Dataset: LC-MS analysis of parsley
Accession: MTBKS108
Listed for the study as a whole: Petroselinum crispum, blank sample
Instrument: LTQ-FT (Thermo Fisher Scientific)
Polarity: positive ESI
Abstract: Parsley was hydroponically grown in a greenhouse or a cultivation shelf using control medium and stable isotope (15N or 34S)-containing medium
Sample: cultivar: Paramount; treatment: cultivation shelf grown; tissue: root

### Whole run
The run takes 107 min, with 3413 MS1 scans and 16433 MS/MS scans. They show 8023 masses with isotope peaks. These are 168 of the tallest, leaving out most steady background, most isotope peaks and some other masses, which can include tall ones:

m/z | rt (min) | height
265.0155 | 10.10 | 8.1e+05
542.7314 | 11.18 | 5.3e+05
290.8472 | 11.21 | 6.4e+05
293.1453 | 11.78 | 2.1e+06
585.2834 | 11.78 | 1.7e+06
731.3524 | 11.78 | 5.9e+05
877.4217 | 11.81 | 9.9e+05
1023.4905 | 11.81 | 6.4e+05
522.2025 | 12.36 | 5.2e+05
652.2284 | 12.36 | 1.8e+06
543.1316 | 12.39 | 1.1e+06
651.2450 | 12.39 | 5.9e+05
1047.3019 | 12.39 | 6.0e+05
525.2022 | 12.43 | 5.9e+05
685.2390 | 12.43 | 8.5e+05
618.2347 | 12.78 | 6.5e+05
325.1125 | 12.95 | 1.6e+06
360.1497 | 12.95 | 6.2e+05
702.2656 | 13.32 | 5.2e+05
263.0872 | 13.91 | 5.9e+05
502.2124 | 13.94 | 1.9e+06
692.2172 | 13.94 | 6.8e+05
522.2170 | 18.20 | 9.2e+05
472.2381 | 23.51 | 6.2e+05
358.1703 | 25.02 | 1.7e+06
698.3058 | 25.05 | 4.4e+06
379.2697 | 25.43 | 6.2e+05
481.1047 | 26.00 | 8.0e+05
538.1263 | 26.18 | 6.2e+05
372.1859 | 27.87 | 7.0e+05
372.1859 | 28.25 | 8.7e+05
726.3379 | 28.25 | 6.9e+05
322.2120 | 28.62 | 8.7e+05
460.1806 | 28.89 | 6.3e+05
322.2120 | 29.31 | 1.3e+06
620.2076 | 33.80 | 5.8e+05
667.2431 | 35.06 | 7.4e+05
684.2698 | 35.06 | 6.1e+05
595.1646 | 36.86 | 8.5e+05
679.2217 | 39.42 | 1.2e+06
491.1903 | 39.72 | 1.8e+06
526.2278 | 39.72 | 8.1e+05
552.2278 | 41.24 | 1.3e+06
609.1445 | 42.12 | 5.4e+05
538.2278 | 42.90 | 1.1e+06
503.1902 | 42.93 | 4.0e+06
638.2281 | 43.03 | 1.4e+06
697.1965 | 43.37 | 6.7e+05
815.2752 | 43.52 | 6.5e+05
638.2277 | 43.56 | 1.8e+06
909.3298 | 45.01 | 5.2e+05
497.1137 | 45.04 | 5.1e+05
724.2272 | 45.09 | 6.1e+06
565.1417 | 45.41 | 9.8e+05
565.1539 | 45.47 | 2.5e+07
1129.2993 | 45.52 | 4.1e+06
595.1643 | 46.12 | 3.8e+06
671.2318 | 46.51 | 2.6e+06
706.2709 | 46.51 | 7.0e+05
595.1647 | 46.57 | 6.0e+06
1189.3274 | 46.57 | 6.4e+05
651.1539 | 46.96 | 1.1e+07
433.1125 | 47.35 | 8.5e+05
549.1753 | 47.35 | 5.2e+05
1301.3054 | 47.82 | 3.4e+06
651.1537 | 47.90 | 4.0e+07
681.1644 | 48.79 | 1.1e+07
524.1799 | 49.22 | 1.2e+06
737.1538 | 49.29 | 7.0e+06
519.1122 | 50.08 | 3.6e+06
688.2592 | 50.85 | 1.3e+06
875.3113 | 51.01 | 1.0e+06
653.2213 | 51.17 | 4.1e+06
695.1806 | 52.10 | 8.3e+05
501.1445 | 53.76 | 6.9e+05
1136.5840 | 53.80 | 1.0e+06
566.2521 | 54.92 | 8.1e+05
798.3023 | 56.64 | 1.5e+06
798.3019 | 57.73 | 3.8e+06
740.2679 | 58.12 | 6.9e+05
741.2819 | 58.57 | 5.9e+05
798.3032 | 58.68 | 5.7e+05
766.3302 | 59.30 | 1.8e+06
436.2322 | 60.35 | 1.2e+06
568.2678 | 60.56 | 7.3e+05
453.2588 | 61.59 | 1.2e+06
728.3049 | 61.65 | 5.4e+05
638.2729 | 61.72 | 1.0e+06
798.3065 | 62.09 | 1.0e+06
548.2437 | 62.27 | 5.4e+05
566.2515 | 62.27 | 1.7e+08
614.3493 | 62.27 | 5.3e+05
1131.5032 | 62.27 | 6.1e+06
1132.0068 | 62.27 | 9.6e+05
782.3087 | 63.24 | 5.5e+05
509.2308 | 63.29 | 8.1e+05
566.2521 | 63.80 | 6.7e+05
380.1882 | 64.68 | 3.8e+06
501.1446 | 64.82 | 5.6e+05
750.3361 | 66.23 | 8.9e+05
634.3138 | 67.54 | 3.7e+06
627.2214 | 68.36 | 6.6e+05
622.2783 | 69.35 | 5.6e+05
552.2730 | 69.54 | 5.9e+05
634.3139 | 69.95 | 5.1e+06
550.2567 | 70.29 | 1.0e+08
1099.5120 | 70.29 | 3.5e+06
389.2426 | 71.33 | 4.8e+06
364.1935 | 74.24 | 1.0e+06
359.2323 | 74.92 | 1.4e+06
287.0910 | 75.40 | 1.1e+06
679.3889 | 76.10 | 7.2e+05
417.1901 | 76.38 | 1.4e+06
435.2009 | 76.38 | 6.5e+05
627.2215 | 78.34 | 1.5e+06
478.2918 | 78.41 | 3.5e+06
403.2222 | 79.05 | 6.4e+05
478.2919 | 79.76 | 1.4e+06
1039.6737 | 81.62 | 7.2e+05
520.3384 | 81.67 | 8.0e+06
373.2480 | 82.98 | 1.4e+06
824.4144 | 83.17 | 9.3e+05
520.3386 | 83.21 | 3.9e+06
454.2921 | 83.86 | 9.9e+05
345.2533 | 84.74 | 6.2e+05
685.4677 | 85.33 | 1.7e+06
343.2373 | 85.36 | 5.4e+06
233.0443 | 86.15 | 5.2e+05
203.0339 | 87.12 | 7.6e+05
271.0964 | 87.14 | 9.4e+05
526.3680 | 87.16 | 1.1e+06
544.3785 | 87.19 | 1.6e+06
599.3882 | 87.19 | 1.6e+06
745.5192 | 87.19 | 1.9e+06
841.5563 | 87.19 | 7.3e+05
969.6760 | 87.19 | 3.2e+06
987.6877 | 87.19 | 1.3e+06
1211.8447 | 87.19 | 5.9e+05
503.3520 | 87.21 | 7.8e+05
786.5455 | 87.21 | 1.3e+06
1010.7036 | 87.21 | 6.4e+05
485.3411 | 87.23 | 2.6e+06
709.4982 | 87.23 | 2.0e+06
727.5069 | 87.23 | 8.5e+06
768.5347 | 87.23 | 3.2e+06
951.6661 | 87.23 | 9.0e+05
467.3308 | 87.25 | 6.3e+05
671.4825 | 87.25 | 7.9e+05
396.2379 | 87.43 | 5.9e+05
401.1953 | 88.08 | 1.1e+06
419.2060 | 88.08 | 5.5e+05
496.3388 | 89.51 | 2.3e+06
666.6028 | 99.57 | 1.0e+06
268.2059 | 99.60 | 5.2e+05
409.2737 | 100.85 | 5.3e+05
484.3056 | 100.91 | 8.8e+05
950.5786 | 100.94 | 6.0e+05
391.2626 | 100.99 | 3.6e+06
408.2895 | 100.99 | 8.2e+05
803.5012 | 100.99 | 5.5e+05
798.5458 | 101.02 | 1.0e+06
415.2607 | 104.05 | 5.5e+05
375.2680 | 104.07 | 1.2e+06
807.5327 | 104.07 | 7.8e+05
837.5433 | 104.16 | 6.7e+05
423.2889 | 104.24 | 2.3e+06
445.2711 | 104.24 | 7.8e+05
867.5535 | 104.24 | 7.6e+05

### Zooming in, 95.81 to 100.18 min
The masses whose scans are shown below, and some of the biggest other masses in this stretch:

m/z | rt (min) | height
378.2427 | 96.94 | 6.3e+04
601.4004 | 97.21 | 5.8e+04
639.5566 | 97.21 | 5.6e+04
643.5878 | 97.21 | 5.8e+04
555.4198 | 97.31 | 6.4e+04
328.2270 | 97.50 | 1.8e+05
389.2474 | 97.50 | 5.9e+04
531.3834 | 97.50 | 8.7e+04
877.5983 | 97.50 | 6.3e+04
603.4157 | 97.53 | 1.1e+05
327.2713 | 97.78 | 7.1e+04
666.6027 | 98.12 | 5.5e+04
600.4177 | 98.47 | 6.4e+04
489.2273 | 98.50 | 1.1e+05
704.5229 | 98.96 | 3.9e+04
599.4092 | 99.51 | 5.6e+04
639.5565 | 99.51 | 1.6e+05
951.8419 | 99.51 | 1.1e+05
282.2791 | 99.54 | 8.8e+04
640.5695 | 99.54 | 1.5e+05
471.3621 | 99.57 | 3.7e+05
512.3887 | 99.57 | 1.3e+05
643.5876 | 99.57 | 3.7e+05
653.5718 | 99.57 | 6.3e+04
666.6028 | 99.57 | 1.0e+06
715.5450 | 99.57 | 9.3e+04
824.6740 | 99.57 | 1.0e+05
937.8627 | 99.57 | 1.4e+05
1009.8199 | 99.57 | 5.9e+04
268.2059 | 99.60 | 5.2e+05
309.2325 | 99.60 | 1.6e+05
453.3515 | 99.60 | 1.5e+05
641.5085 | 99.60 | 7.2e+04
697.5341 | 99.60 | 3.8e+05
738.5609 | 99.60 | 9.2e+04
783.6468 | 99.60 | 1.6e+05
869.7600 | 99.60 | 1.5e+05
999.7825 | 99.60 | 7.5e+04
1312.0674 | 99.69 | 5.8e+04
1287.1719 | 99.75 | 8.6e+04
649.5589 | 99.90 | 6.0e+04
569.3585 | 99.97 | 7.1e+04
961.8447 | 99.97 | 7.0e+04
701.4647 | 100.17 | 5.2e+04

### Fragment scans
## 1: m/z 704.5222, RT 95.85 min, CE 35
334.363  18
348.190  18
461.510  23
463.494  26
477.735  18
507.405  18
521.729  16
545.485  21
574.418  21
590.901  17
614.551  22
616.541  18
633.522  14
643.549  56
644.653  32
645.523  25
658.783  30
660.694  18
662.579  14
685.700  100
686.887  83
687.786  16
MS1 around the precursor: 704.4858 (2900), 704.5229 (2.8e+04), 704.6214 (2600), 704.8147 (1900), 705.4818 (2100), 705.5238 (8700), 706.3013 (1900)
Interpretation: Best ion formula, uncertain: C38H75NO8P+. Much of the strong signal is not assigned to this ion.

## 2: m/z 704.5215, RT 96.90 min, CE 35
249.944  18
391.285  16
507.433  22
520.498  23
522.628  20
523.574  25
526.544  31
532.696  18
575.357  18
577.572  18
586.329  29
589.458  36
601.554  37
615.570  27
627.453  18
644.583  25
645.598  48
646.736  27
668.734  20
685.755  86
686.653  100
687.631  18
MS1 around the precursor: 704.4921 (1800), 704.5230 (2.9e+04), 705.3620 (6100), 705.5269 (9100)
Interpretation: Best ion formula, uncertain: C38H75NO8P+. Much of the strong signal is not assigned to this ion.

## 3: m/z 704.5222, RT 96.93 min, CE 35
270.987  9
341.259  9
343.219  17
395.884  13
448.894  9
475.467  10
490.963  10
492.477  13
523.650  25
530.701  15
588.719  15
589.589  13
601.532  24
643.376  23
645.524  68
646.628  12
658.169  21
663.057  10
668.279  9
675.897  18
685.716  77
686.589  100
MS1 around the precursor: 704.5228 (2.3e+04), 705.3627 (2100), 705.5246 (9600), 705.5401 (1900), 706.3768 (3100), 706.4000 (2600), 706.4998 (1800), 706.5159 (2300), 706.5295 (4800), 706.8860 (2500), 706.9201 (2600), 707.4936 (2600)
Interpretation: Best ion formula, uncertain: C38H75NO8P+. Much of the strong signal is not assigned to this ion.

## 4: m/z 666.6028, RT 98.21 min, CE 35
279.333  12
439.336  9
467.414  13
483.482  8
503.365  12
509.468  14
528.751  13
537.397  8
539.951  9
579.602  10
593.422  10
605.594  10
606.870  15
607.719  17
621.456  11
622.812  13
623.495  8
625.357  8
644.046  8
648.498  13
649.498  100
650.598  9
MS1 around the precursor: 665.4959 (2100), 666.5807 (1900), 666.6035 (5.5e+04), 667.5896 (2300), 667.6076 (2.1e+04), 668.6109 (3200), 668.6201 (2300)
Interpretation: Best ion formula, uncertain: C41H80NO5+. This scan alone may not settle the call. Much of the strong signal is not assigned to this ion.

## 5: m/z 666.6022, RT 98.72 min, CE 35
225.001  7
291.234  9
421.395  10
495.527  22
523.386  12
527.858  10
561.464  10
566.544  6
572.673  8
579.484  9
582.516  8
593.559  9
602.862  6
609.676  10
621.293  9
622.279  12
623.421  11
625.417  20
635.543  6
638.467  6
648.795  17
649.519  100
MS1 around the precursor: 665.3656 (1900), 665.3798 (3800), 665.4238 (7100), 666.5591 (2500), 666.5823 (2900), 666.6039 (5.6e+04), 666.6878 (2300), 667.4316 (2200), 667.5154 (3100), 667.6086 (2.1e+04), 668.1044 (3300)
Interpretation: Best ion formula, uncertain: C41H80NO5+. This scan alone may not settle the call. Much of the strong signal is not assigned to this ion.

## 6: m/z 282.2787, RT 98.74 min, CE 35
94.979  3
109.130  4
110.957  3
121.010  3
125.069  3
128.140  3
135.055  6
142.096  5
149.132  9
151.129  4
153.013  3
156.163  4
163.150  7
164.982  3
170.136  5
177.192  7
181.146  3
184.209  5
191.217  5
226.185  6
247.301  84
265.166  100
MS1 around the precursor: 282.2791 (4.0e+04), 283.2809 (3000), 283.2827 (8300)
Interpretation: Best ion formula, uncertain: C18H36NO+. Much of the strong signal is not assigned to this ion.

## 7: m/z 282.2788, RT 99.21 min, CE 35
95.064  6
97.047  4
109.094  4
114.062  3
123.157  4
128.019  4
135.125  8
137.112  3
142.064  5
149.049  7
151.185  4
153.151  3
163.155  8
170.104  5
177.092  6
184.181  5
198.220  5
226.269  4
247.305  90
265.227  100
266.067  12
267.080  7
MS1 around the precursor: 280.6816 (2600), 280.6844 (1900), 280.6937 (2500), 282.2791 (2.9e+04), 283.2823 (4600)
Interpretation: Best ion formula, uncertain: C18H36NO+. Much of the strong signal is not assigned to this ion.

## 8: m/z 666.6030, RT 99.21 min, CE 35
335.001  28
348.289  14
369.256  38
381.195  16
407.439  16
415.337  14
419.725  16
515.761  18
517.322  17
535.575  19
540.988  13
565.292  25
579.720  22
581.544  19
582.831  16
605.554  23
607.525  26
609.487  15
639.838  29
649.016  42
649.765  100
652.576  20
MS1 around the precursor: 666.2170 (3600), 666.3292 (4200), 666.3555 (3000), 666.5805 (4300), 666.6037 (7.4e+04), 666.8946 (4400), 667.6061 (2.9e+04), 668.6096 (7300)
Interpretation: Best ion formula, uncertain: C41H80NO5+. This scan alone may not settle the call. Much of the strong signal is not assigned to this ion.

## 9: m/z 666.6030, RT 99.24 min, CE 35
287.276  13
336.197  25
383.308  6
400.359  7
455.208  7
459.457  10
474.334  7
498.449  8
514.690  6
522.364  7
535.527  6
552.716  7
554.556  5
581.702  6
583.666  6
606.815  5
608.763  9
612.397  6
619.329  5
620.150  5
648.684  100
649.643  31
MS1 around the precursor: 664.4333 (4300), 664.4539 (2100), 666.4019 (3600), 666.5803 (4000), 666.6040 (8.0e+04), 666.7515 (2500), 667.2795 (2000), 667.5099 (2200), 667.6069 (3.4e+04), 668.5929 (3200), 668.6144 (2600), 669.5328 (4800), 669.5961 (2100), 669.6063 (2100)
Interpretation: Best ion formula, uncertain: C41H80NO5+. This scan alone may not settle the call. Much of the strong signal is not assigned to this ion.

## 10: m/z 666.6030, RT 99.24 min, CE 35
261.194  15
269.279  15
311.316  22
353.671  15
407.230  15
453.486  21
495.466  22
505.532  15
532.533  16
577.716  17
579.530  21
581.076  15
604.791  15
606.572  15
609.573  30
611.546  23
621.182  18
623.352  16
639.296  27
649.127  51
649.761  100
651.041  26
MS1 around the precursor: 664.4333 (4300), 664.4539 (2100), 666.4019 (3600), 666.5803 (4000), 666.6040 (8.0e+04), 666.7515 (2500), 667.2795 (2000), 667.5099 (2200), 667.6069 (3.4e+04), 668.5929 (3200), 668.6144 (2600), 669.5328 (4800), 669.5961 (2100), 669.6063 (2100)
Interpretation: Best ion formula, uncertain: C41H80NO5+. This scan alone may not settle the call. Much of the strong signal is not assigned to this ion.

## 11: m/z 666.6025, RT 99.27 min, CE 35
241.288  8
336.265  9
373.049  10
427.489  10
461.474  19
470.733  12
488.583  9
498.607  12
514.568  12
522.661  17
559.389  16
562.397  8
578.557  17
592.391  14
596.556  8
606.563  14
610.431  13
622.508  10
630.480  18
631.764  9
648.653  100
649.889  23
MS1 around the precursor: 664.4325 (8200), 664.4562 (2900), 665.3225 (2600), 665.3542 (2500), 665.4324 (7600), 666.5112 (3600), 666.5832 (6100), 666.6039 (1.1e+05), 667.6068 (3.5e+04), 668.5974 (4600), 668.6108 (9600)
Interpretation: Best ion formula, uncertain: C41H80NO5+. This scan alone may not settle the call. Much of the strong signal is not assigned to this ion.

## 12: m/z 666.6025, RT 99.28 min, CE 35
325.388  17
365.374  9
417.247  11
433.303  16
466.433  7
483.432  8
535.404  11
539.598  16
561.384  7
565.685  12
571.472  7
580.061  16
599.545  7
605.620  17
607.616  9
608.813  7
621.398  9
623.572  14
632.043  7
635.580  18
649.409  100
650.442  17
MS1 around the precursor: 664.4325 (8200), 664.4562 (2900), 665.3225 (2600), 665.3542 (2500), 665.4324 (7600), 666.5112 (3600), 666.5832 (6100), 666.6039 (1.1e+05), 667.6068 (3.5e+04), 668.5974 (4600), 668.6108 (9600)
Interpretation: Best ion formula, uncertain: C41H80NO5+. This scan alone may not settle the call. Much of the strong signal is not assigned to this ion.

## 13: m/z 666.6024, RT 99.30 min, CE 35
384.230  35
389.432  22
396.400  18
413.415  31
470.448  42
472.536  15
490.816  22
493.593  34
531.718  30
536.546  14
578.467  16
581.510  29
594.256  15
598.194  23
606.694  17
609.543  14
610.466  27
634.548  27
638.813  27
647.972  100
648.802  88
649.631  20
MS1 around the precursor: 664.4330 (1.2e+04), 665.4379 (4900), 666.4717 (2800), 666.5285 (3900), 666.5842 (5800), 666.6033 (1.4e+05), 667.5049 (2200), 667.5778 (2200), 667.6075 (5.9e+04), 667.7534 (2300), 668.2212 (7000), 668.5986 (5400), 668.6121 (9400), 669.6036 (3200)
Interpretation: Best ion formula, uncertain: C41H80NO5+. This scan alone may not settle the call. Much of the strong signal is not assigned to this ion.

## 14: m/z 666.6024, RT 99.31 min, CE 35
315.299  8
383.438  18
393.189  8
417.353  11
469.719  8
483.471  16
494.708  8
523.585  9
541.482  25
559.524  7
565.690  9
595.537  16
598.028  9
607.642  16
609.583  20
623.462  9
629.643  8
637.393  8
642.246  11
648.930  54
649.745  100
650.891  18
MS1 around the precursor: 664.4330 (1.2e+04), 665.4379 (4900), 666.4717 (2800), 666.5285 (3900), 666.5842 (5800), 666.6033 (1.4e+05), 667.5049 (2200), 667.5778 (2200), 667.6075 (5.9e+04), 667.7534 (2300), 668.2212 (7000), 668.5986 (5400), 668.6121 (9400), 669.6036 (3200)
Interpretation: Best ion formula, uncertain: C41H80NO5+. This scan alone may not settle the call. Much of the strong signal is not assigned to this ion.

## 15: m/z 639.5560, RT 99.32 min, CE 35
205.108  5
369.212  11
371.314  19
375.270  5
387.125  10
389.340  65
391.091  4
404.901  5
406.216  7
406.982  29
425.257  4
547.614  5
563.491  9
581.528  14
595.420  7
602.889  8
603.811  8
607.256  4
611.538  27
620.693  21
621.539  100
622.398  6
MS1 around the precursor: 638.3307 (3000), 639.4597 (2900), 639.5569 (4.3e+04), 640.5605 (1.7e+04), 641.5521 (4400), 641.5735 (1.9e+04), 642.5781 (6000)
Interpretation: Best ion formula, uncertain: C39H75O6+. Much of the strong signal is not assigned to this ion.

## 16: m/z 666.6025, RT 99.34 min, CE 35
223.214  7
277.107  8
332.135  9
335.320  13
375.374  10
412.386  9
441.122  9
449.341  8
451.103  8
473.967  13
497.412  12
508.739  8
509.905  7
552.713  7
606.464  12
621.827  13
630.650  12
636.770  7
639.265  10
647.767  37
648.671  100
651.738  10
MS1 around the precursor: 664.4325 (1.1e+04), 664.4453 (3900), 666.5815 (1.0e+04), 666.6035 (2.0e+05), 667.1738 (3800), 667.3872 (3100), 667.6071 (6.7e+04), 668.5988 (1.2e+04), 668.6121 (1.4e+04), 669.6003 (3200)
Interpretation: Best ion formula, uncertain: C41H80NO5+. This scan alone may not settle the call. Much of the strong signal is not assigned to this ion.

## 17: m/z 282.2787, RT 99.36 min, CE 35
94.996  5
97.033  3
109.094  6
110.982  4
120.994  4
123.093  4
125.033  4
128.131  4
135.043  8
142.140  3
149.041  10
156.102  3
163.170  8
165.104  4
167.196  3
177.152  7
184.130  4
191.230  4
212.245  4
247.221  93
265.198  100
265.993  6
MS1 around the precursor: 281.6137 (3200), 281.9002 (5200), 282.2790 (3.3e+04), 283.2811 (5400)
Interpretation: Best ion formula, uncertain: C18H36NO+. Much of the strong signal is not assigned to this ion.

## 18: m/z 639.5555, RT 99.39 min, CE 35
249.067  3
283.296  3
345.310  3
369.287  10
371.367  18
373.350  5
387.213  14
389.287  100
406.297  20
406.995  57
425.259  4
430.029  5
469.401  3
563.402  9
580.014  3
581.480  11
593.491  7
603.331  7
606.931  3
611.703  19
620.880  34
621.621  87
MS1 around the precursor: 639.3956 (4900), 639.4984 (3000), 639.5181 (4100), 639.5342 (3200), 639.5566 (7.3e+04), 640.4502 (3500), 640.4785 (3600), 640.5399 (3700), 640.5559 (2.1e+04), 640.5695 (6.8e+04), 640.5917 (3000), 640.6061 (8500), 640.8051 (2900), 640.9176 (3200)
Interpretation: Best ion formula, uncertain: C39H75O6+. This scan alone may not settle the call. Much of the strong signal is not assigned to this ion.

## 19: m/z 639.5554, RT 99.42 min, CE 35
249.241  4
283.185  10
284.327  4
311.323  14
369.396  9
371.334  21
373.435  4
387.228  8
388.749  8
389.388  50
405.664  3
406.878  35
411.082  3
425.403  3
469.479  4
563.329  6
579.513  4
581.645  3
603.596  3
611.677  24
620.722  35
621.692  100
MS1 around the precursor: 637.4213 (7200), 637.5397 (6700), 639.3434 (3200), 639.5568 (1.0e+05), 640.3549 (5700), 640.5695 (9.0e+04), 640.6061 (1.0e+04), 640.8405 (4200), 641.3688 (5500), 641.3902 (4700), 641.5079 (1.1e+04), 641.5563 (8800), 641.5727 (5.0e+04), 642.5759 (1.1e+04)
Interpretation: Best ion formula, uncertain: C39H75O6+. This scan alone may not settle the call. Much of the strong signal is not assigned to this ion.

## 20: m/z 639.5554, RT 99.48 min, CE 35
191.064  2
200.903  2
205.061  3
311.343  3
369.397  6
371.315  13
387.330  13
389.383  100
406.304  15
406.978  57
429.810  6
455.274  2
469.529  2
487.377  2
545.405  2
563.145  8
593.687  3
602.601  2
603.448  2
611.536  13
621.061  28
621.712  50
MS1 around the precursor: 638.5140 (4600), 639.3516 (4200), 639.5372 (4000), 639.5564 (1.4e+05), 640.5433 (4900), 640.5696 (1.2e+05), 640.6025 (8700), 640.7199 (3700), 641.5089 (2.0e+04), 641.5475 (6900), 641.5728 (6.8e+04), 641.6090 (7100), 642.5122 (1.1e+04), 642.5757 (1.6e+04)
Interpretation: Best ion formula, uncertain: C39H75O6+. This scan alone may not settle the call. Much of the strong signal is not assigned to this ion.

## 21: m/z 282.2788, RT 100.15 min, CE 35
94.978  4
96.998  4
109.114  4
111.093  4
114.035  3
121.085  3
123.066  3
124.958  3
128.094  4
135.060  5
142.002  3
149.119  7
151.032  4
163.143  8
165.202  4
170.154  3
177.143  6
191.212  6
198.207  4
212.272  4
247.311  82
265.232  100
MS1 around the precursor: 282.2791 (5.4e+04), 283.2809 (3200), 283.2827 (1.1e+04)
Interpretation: Best ion formula, uncertain: C18H36NO+. Much of the strong signal is not assigned to this ion.

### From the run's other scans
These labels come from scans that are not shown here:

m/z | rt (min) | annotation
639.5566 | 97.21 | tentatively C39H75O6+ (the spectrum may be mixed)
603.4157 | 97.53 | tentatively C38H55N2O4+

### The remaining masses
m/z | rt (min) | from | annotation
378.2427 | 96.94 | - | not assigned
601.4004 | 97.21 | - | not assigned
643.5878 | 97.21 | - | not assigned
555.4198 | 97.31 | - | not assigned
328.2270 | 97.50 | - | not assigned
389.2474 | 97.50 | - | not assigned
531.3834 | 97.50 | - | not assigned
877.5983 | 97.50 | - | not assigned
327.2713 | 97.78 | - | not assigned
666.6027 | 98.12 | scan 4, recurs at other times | tentatively C41H80NO5+ (the spectrum may be mixed) (perhaps background, or a peak's tail)
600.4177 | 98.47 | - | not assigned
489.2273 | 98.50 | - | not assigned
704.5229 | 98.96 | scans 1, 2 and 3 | tentatively C38H75NO8P+ (the spectrum may be mixed)
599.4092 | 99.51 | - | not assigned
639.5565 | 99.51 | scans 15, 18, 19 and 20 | tentatively C39H75O6+ (the spectrum may be mixed)
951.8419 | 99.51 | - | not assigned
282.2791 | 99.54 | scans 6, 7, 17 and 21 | tentatively C18H36NO+ (the spectrum may be mixed)
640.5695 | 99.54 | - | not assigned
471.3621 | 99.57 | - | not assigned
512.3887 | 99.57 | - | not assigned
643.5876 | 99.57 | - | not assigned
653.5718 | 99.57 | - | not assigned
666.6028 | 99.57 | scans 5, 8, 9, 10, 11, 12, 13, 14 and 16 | tentatively C41H80NO5+ (the spectrum may be mixed)
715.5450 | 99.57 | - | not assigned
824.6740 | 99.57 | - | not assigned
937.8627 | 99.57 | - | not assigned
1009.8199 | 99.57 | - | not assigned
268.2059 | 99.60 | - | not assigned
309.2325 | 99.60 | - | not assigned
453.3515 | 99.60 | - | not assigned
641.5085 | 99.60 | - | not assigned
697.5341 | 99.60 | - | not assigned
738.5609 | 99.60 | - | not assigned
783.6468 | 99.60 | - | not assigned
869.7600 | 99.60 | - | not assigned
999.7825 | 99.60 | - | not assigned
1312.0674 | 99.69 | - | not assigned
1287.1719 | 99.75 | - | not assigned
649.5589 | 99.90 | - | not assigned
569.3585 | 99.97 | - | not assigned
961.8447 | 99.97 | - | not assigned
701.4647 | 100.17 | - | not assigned